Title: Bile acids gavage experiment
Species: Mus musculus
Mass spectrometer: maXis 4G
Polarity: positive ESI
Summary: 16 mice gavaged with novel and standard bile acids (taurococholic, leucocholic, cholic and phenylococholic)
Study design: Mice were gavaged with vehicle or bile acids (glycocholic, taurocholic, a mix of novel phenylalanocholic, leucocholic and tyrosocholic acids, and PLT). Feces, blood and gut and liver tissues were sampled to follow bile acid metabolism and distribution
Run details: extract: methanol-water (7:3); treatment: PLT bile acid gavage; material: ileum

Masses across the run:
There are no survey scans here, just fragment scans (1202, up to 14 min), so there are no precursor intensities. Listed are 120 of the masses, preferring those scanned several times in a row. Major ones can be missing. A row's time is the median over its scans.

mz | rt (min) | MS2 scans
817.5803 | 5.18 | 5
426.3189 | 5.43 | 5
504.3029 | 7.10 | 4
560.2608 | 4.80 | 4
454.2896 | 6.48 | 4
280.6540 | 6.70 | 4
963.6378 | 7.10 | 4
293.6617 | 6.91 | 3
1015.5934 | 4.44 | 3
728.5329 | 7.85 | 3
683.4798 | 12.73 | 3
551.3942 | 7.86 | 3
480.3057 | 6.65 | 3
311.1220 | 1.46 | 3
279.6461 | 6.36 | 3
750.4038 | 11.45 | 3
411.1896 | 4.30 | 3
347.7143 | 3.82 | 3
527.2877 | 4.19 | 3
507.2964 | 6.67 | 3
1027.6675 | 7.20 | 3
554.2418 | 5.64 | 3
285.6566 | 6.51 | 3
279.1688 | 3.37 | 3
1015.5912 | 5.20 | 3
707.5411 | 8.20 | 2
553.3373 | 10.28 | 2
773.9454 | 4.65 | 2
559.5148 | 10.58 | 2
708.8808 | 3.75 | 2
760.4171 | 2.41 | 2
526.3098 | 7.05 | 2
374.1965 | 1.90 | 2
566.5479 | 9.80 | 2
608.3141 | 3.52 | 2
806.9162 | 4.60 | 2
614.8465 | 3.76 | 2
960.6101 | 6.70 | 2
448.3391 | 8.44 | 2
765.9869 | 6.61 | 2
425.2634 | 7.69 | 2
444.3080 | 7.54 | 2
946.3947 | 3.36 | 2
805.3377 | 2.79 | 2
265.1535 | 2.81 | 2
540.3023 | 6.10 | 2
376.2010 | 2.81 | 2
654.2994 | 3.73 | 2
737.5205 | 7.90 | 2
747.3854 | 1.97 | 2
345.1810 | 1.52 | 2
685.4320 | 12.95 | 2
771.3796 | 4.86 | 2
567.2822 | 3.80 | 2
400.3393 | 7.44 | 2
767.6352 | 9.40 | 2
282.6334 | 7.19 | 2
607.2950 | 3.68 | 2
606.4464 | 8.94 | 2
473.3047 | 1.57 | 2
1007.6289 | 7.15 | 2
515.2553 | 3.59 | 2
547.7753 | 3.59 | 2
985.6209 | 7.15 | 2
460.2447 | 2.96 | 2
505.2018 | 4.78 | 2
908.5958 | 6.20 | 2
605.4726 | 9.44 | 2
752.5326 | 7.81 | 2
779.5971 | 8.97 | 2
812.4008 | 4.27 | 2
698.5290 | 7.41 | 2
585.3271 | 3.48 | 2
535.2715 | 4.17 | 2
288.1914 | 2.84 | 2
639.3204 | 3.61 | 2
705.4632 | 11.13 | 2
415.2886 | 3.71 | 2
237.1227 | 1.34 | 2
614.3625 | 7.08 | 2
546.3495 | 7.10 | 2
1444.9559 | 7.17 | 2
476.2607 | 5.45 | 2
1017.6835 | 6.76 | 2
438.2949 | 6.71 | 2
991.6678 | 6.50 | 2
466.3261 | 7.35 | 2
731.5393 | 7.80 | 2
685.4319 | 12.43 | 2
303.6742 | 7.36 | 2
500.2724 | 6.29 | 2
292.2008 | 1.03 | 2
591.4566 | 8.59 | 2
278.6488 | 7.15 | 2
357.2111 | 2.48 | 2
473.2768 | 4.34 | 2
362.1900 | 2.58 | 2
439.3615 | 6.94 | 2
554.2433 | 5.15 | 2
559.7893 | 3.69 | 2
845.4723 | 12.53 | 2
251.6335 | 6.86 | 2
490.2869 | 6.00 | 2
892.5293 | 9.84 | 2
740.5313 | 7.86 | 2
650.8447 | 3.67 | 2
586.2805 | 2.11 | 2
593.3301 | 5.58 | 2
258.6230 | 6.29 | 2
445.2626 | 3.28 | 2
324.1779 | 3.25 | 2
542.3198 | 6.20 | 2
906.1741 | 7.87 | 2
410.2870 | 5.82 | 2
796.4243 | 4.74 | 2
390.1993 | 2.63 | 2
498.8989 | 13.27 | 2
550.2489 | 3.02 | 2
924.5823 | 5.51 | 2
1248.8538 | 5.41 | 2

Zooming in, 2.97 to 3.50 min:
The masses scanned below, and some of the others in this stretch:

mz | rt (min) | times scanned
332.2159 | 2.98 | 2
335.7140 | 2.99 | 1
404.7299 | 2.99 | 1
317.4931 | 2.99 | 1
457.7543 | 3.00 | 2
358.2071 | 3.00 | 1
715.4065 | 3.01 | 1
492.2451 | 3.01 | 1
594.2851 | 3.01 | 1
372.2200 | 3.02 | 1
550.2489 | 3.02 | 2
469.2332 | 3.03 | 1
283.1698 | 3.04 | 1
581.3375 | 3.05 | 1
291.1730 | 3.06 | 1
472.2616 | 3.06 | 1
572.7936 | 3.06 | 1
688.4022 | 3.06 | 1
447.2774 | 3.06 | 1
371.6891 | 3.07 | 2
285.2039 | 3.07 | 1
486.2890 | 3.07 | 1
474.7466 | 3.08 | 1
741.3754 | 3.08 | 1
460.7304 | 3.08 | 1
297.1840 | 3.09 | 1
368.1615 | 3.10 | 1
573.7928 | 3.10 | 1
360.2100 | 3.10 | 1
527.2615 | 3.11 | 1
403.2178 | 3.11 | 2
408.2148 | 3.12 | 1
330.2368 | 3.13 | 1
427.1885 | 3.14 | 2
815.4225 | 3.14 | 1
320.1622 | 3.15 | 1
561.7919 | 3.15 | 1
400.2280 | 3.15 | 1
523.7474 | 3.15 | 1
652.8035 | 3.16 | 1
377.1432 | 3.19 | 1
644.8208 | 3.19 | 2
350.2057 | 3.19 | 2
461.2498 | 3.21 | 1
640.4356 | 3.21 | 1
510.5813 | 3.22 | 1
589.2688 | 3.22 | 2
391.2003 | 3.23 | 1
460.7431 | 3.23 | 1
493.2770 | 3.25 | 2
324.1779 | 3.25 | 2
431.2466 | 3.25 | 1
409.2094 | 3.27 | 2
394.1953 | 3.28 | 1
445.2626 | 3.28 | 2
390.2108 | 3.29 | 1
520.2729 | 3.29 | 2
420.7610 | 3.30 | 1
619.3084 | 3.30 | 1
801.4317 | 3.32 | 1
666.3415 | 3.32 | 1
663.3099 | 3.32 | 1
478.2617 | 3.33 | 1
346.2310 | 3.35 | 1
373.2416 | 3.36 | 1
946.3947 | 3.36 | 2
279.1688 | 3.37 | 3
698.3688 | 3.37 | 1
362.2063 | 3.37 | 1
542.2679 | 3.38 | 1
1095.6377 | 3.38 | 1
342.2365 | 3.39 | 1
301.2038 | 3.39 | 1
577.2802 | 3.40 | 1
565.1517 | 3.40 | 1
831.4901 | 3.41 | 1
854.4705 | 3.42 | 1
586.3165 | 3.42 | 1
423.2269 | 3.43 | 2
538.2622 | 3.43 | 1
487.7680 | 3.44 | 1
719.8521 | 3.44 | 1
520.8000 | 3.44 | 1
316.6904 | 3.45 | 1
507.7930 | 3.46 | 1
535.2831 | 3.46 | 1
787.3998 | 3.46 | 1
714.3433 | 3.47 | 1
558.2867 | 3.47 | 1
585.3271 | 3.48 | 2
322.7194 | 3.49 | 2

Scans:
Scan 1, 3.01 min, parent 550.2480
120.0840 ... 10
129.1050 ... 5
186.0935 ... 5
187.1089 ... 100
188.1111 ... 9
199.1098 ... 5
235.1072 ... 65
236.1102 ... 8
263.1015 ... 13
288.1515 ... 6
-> The ion is C25H36N5O9+. Class: Polypeptides.
Peak formulas, by exact mass: 199.1098 C9H15N2O3+ | 187.1089 C8H15N2O3+

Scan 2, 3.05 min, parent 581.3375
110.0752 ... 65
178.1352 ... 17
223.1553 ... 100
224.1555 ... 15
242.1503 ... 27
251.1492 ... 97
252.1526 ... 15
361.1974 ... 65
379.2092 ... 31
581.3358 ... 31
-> C26H45N8O7+; most likely C26H44N8O7 as [M+H]+. No structure assigned. Class: Polypeptides.
Ranked candidates for C26H44N8O7 [M+H]+: CC(C)CC(NC(=O)C(N)Cc1cnc[nH]1)C(=O)NC(CCC(N)=O)C(=O)NC(CC(C)C)C(=O)NC(C)C(=O)O (in silico) 0.08 | CC(C)CC(N)C(=O)NC(Cc1cnc[nH]1)C(=O)NC(CCC(N)=O)C(=O)NC(CC(C)C)C(=O)NC(C)C(=O)O (in silico) 0.04 | not listed 0.88
Peak formulas, by exact mass: 379.2092 C17H27N6O4+ | 251.1492 C11H23O6+ | 242.1503 C11H20N3O3+ | 178.1352 C10H16N3+

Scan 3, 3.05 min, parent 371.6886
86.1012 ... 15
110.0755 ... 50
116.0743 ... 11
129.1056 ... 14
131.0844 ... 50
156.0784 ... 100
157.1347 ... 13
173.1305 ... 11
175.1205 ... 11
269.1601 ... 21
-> Low-mass fragments fit 157.1347 C8H17N2O+. No formula scored well. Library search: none.

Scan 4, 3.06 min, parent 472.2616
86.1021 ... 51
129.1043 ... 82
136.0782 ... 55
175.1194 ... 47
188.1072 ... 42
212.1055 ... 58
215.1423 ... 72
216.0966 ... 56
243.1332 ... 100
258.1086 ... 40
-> No formula scored well. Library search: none.

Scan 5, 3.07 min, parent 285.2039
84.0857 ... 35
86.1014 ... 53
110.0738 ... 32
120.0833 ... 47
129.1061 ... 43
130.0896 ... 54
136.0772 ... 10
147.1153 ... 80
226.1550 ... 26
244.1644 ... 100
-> No formula scored well. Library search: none.

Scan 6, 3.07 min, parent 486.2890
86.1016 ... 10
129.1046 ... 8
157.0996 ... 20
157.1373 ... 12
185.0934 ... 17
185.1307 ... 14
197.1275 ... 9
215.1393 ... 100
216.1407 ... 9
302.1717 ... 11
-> C22H40N5O7+; most likely C22H39N5O7 as [M+H]+. No structure assigned.
Ranked candidates for C22H39N5O7 [M+H]+: CC(C)CC(N)C(=O)NC(C)C(=O)NC(CO)C(=O)N1CCCC1C(=O)NC(C(=O)O)C(C)C (in silico) 0.09 | CC(C)CC(NC(=O)C(C)N)C(=O)NC(CO)C(=O)N1CCCC1C(=O)NC(C(=O)O)C(C)C (in silico) 0.03 | not listed 0.88
Peak formulas, by exact mass: 302.1717 C13H24N3O5+ (C9H16N2O2 lost) | 215.1393 C10H19N2O3+ | 185.0934 C8H13N2O3+

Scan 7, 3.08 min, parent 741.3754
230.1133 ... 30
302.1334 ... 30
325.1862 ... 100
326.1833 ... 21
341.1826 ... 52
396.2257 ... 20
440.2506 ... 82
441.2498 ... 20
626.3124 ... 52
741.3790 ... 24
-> Ion formula probably C32H53N8O12+.
Peak formulas, by exact mass: 741.3790 precursor | 626.3124 C31H42N6O8+•

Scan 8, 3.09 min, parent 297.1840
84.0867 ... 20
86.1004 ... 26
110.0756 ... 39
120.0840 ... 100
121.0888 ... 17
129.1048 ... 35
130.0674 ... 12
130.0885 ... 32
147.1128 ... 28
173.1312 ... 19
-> Low-mass fragments fit 147.1128 C6H15N2O2+. No formula scored well. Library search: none.

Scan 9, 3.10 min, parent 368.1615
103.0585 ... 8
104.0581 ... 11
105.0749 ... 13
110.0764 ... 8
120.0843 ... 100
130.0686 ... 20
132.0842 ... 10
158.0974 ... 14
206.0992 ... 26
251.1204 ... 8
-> C17H26N3O4S+; most likely C17H25N3O4S as [M+H]+. No structure assigned.
Ranked candidates for C17H25N3O4S [M+H]+: Met-Phe-Ala, CSCCC(N)C(=O)NC(Cc1ccccc1)C(=O)NC(C)C(=O)O 0.47 | not listed 0.53
Peak formulas, by exact mass: 251.1204 C16H15N2O+ | 158.0974 C11H12N+ | 132.0842 C6H14NS+ | 130.0686 C6H12NS+ | 120.0843 C5H14NS+ | 103.0585 C5H11S+

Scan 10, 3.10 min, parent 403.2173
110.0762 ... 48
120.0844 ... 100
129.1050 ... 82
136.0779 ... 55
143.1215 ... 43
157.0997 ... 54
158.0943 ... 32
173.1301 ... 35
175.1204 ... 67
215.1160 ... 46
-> No formula scored well. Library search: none.

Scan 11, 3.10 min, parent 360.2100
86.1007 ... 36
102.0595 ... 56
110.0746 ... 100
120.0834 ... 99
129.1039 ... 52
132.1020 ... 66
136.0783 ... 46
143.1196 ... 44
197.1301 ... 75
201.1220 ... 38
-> Ion formula probably C16H30N3O6+. This scan alone may not settle the call. Much of the strong signal is not assigned to this ion.

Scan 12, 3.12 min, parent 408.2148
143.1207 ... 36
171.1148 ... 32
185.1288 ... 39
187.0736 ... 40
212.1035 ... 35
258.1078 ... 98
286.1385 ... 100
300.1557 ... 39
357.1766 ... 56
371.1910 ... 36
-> No formula scored well. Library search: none.

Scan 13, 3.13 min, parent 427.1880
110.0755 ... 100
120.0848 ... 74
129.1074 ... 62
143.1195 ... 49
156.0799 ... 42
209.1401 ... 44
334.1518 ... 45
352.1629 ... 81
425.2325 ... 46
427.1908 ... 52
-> Low-mass fragments fit 143.1195 C7H15N2O+. No formula scored well. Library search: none.

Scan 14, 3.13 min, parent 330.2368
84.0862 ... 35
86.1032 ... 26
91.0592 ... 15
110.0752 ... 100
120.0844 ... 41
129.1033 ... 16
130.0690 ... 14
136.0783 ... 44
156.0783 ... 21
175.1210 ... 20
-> Low-mass fragments fit 129.1033 C6H13N2O+. No formula scored well. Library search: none.

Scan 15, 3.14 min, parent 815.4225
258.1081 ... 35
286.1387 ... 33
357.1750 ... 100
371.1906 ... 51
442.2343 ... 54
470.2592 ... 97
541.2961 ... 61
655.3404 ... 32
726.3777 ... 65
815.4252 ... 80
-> Ion formula probably C34H59N10O13+.
Peak formulas, by exact mass: 815.4252 precursor | 726.3777 C31H52N9O11+ (C3H7NO2 lost)

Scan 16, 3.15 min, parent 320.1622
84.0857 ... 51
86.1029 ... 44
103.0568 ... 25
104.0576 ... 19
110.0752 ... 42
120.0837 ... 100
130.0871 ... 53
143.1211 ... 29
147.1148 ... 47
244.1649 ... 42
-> Low-mass fragments fit 130.0871 C6H12NO2+. No formula scored well. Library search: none.

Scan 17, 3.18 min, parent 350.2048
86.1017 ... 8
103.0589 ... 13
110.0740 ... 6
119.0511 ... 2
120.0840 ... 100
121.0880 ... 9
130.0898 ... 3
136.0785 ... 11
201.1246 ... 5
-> The ion is C18H28N3O4+. This scan alone may not settle the call. Much of the strong signal is not assigned to this ion.

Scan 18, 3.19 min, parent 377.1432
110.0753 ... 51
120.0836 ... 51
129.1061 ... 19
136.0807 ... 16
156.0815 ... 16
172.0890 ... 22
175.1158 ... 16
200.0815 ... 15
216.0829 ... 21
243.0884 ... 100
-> Tentatively Riboflavin, Cc1cc2nc3c(=O)[nH]c(=O)nc-3n(CC(O)C(O)C(O)CO)c2cc1C (C17H20N4O6, [M+H]+). Class: Pteridines and derivatives.
Ranked candidates for C17H20N4O6 [M+H]+: Riboflavin, Cc1cc2nc3c(=O)[nH]c(=O)nc-3n(CC(O)C(O)C(O)CO)c2cc1C 0.58 | Cc1ccc2c(nc3c(=O)[nH]c(=O)nc-3n2CC(O)C(O)C(O)CO)c1C 0.10 | Cc1cc2nc3[nH]c(=O)n(CC(O)C(O)C(O)CO)c(=O)c3nc2cc1C 0.03 | not listed 0.29
Peak formulas, by exact mass: 216.0829 C16H10N+ | 172.0890 C12H12O+• | 156.0815 C11H10N+

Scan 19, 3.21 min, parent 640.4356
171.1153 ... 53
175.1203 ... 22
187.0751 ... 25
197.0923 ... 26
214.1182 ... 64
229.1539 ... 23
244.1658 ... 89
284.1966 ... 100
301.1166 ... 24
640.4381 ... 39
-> C31H58N7O7+; most likely C31H57N7O7 as [M+H]+. No structure assigned. This scan alone may not settle the call.
Peak formulas, by exact mass: 640.4381 precursor | 301.1166 C11H17N4O6+ | 244.1658 C11H22N3O3+ | 214.1182 C7H14N6O2+• | 197.0923 C9H13N2O3+ | 187.0751 C10H9N3O+• | 175.1203 C6H15N4O2+

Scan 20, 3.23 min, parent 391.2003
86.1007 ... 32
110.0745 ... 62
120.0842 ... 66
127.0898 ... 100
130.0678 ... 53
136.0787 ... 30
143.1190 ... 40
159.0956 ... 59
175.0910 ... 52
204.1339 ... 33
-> Low-mass fragments fit 143.1190 C7H15N2O+. No formula scored well. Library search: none.

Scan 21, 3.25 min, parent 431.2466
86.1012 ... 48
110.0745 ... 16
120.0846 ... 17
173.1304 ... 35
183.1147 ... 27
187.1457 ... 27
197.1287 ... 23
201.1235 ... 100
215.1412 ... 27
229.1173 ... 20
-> C19H35N4O7+; most likely C19H34N4O7 as [M+H]+. No structure assigned. This scan alone may not settle the call.
Peak formulas, by exact mass: 215.1412 C10H19N2O3+ | 201.1235 C9H17N2O3+ | 197.1287 C10H17N2O2+ | 187.1457 C9H19N2O2+ | 183.1147 C9H15N2O2+

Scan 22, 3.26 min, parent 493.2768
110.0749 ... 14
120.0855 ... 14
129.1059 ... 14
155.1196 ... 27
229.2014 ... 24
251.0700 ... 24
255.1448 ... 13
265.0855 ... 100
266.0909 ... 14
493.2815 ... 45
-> C28H37N4O4+; most likely C28H36N4O4 as [M+H]+. No structure assigned. This scan alone may not settle the call.
Ranked candidates for C28H36N4O4 [M+H]+: O=C1C2c3cc(ccc3OC2c2ccc(O)cc2)C2CC(O)=NCCCN1CCCCNCCCN2 0.25 | O=C1CC2NCCCNCCCCN(CCCN1)C(=O)C=Cc1ccc(O)c(c1)Oc1ccc2cc1 0.09 | O=C1CC2NCCCNCCCCN(CCCN1)C(=O)C1c3c(cccc32)OC1c1ccc(O)cc1 0.08 | O=C1CC2NCCCCNCCCN(CCCN1)C(=O)C1c3cc2ccc3OC1c1ccc(O)cc1 0.04 | not listed 0.54
Peak formulas, by exact mass: 493.2815 precursor | 265.0855 C15H11N3O2+• | 155.1196 C8H15N2O+

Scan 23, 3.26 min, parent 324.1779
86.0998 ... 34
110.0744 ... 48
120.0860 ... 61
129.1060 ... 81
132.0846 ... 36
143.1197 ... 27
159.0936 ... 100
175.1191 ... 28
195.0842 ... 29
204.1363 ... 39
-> No formula scored well. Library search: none.

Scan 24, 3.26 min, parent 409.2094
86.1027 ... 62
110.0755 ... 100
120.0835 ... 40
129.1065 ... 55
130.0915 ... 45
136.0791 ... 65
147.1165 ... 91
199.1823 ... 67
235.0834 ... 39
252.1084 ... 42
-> Ion formula probably C24H29N2O4+. This scan alone may not settle the call.

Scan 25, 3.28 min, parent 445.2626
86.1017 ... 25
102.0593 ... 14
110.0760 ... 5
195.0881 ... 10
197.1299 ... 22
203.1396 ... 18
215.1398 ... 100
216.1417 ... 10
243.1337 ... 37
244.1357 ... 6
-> C20H37N4O7+; most likely C20H36N4O7 as [M+H]+. No structure assigned.
Peak formulas, by exact mass: 243.1337 C11H19N2O4+ | 215.1398 C10H19N2O3+ | 203.1396 C9H19N2O3+ | 197.1299 C10H17N2O2+

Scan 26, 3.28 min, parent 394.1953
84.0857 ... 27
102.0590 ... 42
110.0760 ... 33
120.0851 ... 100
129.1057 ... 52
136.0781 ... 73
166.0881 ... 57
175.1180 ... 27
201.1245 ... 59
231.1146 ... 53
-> The ion is C19H28N3O6+. Much of the strong signal is not assigned to this ion.

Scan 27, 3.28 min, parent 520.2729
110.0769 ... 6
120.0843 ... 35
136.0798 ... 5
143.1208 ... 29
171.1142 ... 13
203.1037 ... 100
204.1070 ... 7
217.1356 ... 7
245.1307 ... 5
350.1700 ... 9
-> C25H38N5O7+; most likely C25H37N5O7 as [M+H]+. No structure assigned.
Peak formulas, by exact mass: 350.1700 C12H24N5O7+ (C13H14 lost) | 245.1307 C14H17N2O2+ | 217.1356 C13H17N2O+ | 203.1037 C8H15N2O4+ | 171.1142 C8H15N2O2+

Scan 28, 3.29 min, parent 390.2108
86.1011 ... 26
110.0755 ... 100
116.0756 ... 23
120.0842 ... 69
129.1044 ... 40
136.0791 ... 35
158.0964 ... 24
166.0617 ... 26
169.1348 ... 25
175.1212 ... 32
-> Low-mass fragments fit 169.1348 C9H17N2O+, 158.0964 C11H12N+. No formula scored well. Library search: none.

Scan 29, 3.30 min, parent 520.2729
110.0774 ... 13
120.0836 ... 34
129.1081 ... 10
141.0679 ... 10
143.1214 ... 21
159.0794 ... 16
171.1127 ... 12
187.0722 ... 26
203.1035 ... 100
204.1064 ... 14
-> Ion formula probably C25H38N5O7+.
Peak formulas, by exact mass: 203.1035 C8H15N2O4+ | 187.0722 C7H11N2O4+ | 171.1127 C8H15N2O2+ | 159.0794 C9H9N3+•

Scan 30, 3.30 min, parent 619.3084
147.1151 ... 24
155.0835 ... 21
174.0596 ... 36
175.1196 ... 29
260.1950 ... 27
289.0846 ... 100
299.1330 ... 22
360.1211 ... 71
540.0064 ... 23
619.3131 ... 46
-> C26H47N6O9S+; most likely C26H46N6O9S as [M+H]+. No structure assigned. This scan alone may not settle the call.
Peak formulas, by exact mass: 619.3131 precursor | 360.1211 C9H22N5O8S+ | 175.1196 C6H15N4O2+ | 174.0596 C7H12NO2S+

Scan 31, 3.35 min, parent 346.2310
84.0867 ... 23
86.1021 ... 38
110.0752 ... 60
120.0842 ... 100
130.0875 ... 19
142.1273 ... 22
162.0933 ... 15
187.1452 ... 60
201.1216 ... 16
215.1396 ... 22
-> Low-mass fragments fit 130.0875 C6H12NO2+. No formula scored well. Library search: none.

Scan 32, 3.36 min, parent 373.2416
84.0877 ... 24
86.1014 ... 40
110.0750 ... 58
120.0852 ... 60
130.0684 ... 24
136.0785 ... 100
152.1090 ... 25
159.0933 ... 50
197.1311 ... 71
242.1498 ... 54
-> The ion is C17H33N4O5+. This scan alone may not settle the call. Much of the strong signal is not assigned to this ion.

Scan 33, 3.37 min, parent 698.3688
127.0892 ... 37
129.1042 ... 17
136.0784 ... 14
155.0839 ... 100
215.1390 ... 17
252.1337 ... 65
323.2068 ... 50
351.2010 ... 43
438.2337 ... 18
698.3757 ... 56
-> C31H52N7O11+; most likely C31H51N7O11 as [M+H]+. No structure assigned.

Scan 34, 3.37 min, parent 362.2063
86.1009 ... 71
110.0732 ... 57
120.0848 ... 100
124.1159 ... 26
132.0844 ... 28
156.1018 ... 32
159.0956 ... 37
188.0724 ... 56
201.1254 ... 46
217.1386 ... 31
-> Ion formula probably C19H28N3O4+. Much of the strong signal is not assigned to this ion.

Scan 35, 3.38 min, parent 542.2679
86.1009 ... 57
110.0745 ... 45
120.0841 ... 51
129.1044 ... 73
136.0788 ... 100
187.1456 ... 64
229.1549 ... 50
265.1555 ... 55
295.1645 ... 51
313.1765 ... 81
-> C25H40N3O10+; most likely C25H39N3O10 as [M+H]+. No structure assigned. This scan alone may not settle the call.
Ranked candidates for C25H39N3O10 [M+H]+: CC(C)CC(NC(=O)C(NCC(=O)C(O)C(O)C(O)CO)C(C)O)C(=O)NC(Cc1ccccc1)C(=O)O (in silico) 0.15 | not listed 0.85
Peak formulas, by exact mass: 313.1765 C15H25N2O5+ | 265.1555 C14H21N2O3+ | 229.1549 C11H21N2O3+ | 187.1456 C9H19N2O2+

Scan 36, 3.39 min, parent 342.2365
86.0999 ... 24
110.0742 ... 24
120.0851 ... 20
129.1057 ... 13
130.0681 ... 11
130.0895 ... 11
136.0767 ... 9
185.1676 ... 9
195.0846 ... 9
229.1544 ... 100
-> C17H32N3O4+; most likely C17H31N3O4 as [M+H]+. No structure assigned. Much of the strong signal is not assigned to this ion.

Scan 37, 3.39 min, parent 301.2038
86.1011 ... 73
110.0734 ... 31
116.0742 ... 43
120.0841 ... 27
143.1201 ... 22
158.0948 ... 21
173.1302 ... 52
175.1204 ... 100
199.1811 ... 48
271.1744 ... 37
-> No formula scored well. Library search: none.

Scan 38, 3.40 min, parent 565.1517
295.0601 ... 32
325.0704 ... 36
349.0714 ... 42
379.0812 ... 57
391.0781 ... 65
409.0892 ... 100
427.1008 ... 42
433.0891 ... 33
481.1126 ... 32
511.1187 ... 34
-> The ion is C26H29O14+. Much of the strong signal is not assigned to this ion.

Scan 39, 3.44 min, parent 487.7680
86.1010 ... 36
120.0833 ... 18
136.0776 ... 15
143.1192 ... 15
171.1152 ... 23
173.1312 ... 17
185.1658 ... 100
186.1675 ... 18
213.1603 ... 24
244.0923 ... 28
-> Low-mass fragments fit 143.1192 C7H15N2O+. No formula scored well. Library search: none.

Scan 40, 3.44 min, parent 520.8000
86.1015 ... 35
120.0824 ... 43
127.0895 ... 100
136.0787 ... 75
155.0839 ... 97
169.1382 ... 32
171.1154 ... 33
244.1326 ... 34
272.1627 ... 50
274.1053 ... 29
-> No formula scored well. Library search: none.

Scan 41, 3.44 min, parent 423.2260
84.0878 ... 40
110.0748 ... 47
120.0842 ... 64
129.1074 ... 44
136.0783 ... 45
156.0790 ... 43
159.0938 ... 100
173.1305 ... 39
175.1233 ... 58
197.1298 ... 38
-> No formula scored well. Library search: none.

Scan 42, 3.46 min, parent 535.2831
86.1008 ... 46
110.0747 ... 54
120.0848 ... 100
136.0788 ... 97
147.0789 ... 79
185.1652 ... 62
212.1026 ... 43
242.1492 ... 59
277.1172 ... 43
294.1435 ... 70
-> C25H39N6O7+; most likely C25H38N6O7 as [M+H]+. No structure assigned. This scan alone may not settle the call.
Peak formulas, by exact mass: 242.1492 C9H18N6O2+• | 212.1026 C7H12N6O2+• | 185.1652 C10H21N2O+ | 147.0789 C8H9N3+•

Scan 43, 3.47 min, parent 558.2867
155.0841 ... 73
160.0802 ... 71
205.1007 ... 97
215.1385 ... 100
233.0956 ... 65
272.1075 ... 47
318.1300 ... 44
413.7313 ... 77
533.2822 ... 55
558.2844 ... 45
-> No formula scored well. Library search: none.

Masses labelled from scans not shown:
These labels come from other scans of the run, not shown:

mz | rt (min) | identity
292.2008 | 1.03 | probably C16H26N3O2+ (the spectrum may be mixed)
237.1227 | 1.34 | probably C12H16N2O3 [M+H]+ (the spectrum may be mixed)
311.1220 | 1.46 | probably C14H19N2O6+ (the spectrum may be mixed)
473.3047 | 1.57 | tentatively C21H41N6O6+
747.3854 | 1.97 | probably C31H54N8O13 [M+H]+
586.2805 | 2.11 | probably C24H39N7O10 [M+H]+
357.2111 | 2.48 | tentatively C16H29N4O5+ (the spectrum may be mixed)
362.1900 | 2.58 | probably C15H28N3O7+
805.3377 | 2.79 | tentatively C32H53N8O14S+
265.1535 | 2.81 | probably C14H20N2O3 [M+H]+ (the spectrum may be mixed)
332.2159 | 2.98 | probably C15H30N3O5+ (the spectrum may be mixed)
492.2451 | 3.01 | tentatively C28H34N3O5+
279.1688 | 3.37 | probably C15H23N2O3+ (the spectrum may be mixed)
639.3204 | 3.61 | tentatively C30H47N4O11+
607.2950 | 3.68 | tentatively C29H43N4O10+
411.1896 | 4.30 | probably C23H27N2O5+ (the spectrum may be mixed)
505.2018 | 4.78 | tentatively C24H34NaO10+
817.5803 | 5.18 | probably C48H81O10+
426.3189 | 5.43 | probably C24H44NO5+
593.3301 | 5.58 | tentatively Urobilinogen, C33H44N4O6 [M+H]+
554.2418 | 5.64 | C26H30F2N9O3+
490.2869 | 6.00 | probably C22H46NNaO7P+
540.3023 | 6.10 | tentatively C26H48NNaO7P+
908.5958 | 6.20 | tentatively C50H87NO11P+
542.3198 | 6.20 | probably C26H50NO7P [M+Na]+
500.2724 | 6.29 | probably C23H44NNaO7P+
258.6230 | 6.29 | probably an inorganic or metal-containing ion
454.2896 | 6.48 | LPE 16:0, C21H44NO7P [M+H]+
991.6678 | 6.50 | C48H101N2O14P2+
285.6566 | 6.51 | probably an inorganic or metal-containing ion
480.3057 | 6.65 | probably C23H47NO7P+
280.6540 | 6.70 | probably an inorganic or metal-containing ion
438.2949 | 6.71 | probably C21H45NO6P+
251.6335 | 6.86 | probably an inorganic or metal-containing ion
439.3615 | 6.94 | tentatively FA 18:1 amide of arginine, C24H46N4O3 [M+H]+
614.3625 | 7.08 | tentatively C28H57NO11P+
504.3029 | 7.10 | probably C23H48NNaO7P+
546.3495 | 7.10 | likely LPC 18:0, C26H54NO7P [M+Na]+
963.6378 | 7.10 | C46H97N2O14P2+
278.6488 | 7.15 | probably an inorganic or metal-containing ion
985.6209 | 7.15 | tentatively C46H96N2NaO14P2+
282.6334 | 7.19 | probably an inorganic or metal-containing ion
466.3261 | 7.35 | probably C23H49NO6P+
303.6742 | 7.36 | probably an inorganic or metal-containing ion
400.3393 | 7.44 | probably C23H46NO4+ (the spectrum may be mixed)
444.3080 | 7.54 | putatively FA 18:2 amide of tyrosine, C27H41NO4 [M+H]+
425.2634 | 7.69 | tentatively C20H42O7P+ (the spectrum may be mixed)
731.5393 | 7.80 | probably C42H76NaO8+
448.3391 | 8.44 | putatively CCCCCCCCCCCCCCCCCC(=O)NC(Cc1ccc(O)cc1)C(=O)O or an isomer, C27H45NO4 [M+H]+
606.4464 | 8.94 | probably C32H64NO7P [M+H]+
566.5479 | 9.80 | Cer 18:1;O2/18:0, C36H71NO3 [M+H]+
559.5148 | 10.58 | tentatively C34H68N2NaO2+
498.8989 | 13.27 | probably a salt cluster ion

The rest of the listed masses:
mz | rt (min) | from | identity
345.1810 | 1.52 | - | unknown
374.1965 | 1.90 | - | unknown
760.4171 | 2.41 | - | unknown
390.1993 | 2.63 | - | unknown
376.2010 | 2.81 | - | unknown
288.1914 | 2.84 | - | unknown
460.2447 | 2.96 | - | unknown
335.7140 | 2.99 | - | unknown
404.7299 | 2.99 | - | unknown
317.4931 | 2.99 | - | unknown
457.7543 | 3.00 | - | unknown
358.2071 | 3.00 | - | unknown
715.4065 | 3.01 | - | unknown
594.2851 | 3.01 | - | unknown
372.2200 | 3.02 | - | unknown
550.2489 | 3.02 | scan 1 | C25H36N5O9+
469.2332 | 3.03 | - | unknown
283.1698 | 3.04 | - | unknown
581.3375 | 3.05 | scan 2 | probably C26H44N8O7 [M+H]+
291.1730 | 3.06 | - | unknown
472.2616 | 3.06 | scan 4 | unknown
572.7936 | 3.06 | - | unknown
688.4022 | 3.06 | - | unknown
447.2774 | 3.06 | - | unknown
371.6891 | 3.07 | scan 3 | unknown
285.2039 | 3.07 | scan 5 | unknown
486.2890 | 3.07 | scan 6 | probably C22H39N5O7 [M+H]+
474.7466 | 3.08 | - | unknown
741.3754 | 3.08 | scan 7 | tentatively C32H53N8O12+
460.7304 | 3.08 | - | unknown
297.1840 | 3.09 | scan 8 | unknown
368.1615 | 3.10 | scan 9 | probably C17H25N3O4S [M+H]+
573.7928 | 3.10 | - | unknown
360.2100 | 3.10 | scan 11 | tentatively C16H30N3O6+ (the spectrum may be mixed)
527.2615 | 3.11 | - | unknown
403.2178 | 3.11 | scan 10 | unknown
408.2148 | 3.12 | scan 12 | unknown
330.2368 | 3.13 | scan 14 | unknown
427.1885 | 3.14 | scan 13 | unknown
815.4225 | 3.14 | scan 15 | tentatively C34H59N10O13+
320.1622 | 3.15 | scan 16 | unknown
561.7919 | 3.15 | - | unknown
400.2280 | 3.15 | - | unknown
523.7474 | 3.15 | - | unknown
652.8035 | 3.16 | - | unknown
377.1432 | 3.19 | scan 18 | tentatively Riboflavin, C17H20N4O6 [M+H]+
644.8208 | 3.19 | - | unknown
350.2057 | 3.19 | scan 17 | probably C18H28N3O4+ (the spectrum may be mixed)
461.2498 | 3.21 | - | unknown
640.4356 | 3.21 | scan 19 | probably C31H57N7O7 [M+H]+
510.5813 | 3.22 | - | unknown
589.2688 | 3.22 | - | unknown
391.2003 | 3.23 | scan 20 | unknown
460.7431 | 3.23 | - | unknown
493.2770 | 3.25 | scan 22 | probably C28H36N4O4 [M+H]+
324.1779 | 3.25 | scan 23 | unknown
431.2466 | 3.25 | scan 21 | probably C19H34N4O7 [M+H]+
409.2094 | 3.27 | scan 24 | tentatively C24H29N2O4+
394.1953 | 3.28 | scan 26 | probably C19H28N3O6+ (the spectrum may be mixed)
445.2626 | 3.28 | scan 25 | probably C20H36N4O7 [M+H]+
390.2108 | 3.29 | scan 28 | unknown
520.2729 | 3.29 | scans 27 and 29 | probably C25H37N5O7 [M+H]+
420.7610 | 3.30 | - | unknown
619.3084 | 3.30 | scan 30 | probably C26H46N6O9S [M+H]+
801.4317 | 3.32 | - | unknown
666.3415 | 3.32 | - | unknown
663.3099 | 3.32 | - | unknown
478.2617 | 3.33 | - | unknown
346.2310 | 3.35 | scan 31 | unknown
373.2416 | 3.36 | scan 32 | probably C17H33N4O5+ (the spectrum may be mixed)
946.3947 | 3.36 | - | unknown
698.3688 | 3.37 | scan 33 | probably C31H51N7O11 [M+H]+
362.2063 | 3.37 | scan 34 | tentatively C19H28N3O4+ (the spectrum may be mixed)
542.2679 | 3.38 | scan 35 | probably C25H39N3O10 [M+H]+
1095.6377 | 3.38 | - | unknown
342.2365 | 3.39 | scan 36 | probably C17H31N3O4 [M+H]+ (the spectrum may be mixed)
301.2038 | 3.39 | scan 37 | unknown
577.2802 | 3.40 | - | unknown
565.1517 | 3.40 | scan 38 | probably C26H29O14+ (the spectrum may be mixed)
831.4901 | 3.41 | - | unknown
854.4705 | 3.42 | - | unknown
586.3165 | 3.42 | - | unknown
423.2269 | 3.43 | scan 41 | unknown
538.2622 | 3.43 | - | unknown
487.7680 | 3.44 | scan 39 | unknown
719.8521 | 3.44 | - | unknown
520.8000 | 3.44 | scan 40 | unknown
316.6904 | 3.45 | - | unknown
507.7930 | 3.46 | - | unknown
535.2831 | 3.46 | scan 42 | probably C25H38N6O7 [M+H]+
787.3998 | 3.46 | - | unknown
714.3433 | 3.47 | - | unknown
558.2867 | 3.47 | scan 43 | unknown
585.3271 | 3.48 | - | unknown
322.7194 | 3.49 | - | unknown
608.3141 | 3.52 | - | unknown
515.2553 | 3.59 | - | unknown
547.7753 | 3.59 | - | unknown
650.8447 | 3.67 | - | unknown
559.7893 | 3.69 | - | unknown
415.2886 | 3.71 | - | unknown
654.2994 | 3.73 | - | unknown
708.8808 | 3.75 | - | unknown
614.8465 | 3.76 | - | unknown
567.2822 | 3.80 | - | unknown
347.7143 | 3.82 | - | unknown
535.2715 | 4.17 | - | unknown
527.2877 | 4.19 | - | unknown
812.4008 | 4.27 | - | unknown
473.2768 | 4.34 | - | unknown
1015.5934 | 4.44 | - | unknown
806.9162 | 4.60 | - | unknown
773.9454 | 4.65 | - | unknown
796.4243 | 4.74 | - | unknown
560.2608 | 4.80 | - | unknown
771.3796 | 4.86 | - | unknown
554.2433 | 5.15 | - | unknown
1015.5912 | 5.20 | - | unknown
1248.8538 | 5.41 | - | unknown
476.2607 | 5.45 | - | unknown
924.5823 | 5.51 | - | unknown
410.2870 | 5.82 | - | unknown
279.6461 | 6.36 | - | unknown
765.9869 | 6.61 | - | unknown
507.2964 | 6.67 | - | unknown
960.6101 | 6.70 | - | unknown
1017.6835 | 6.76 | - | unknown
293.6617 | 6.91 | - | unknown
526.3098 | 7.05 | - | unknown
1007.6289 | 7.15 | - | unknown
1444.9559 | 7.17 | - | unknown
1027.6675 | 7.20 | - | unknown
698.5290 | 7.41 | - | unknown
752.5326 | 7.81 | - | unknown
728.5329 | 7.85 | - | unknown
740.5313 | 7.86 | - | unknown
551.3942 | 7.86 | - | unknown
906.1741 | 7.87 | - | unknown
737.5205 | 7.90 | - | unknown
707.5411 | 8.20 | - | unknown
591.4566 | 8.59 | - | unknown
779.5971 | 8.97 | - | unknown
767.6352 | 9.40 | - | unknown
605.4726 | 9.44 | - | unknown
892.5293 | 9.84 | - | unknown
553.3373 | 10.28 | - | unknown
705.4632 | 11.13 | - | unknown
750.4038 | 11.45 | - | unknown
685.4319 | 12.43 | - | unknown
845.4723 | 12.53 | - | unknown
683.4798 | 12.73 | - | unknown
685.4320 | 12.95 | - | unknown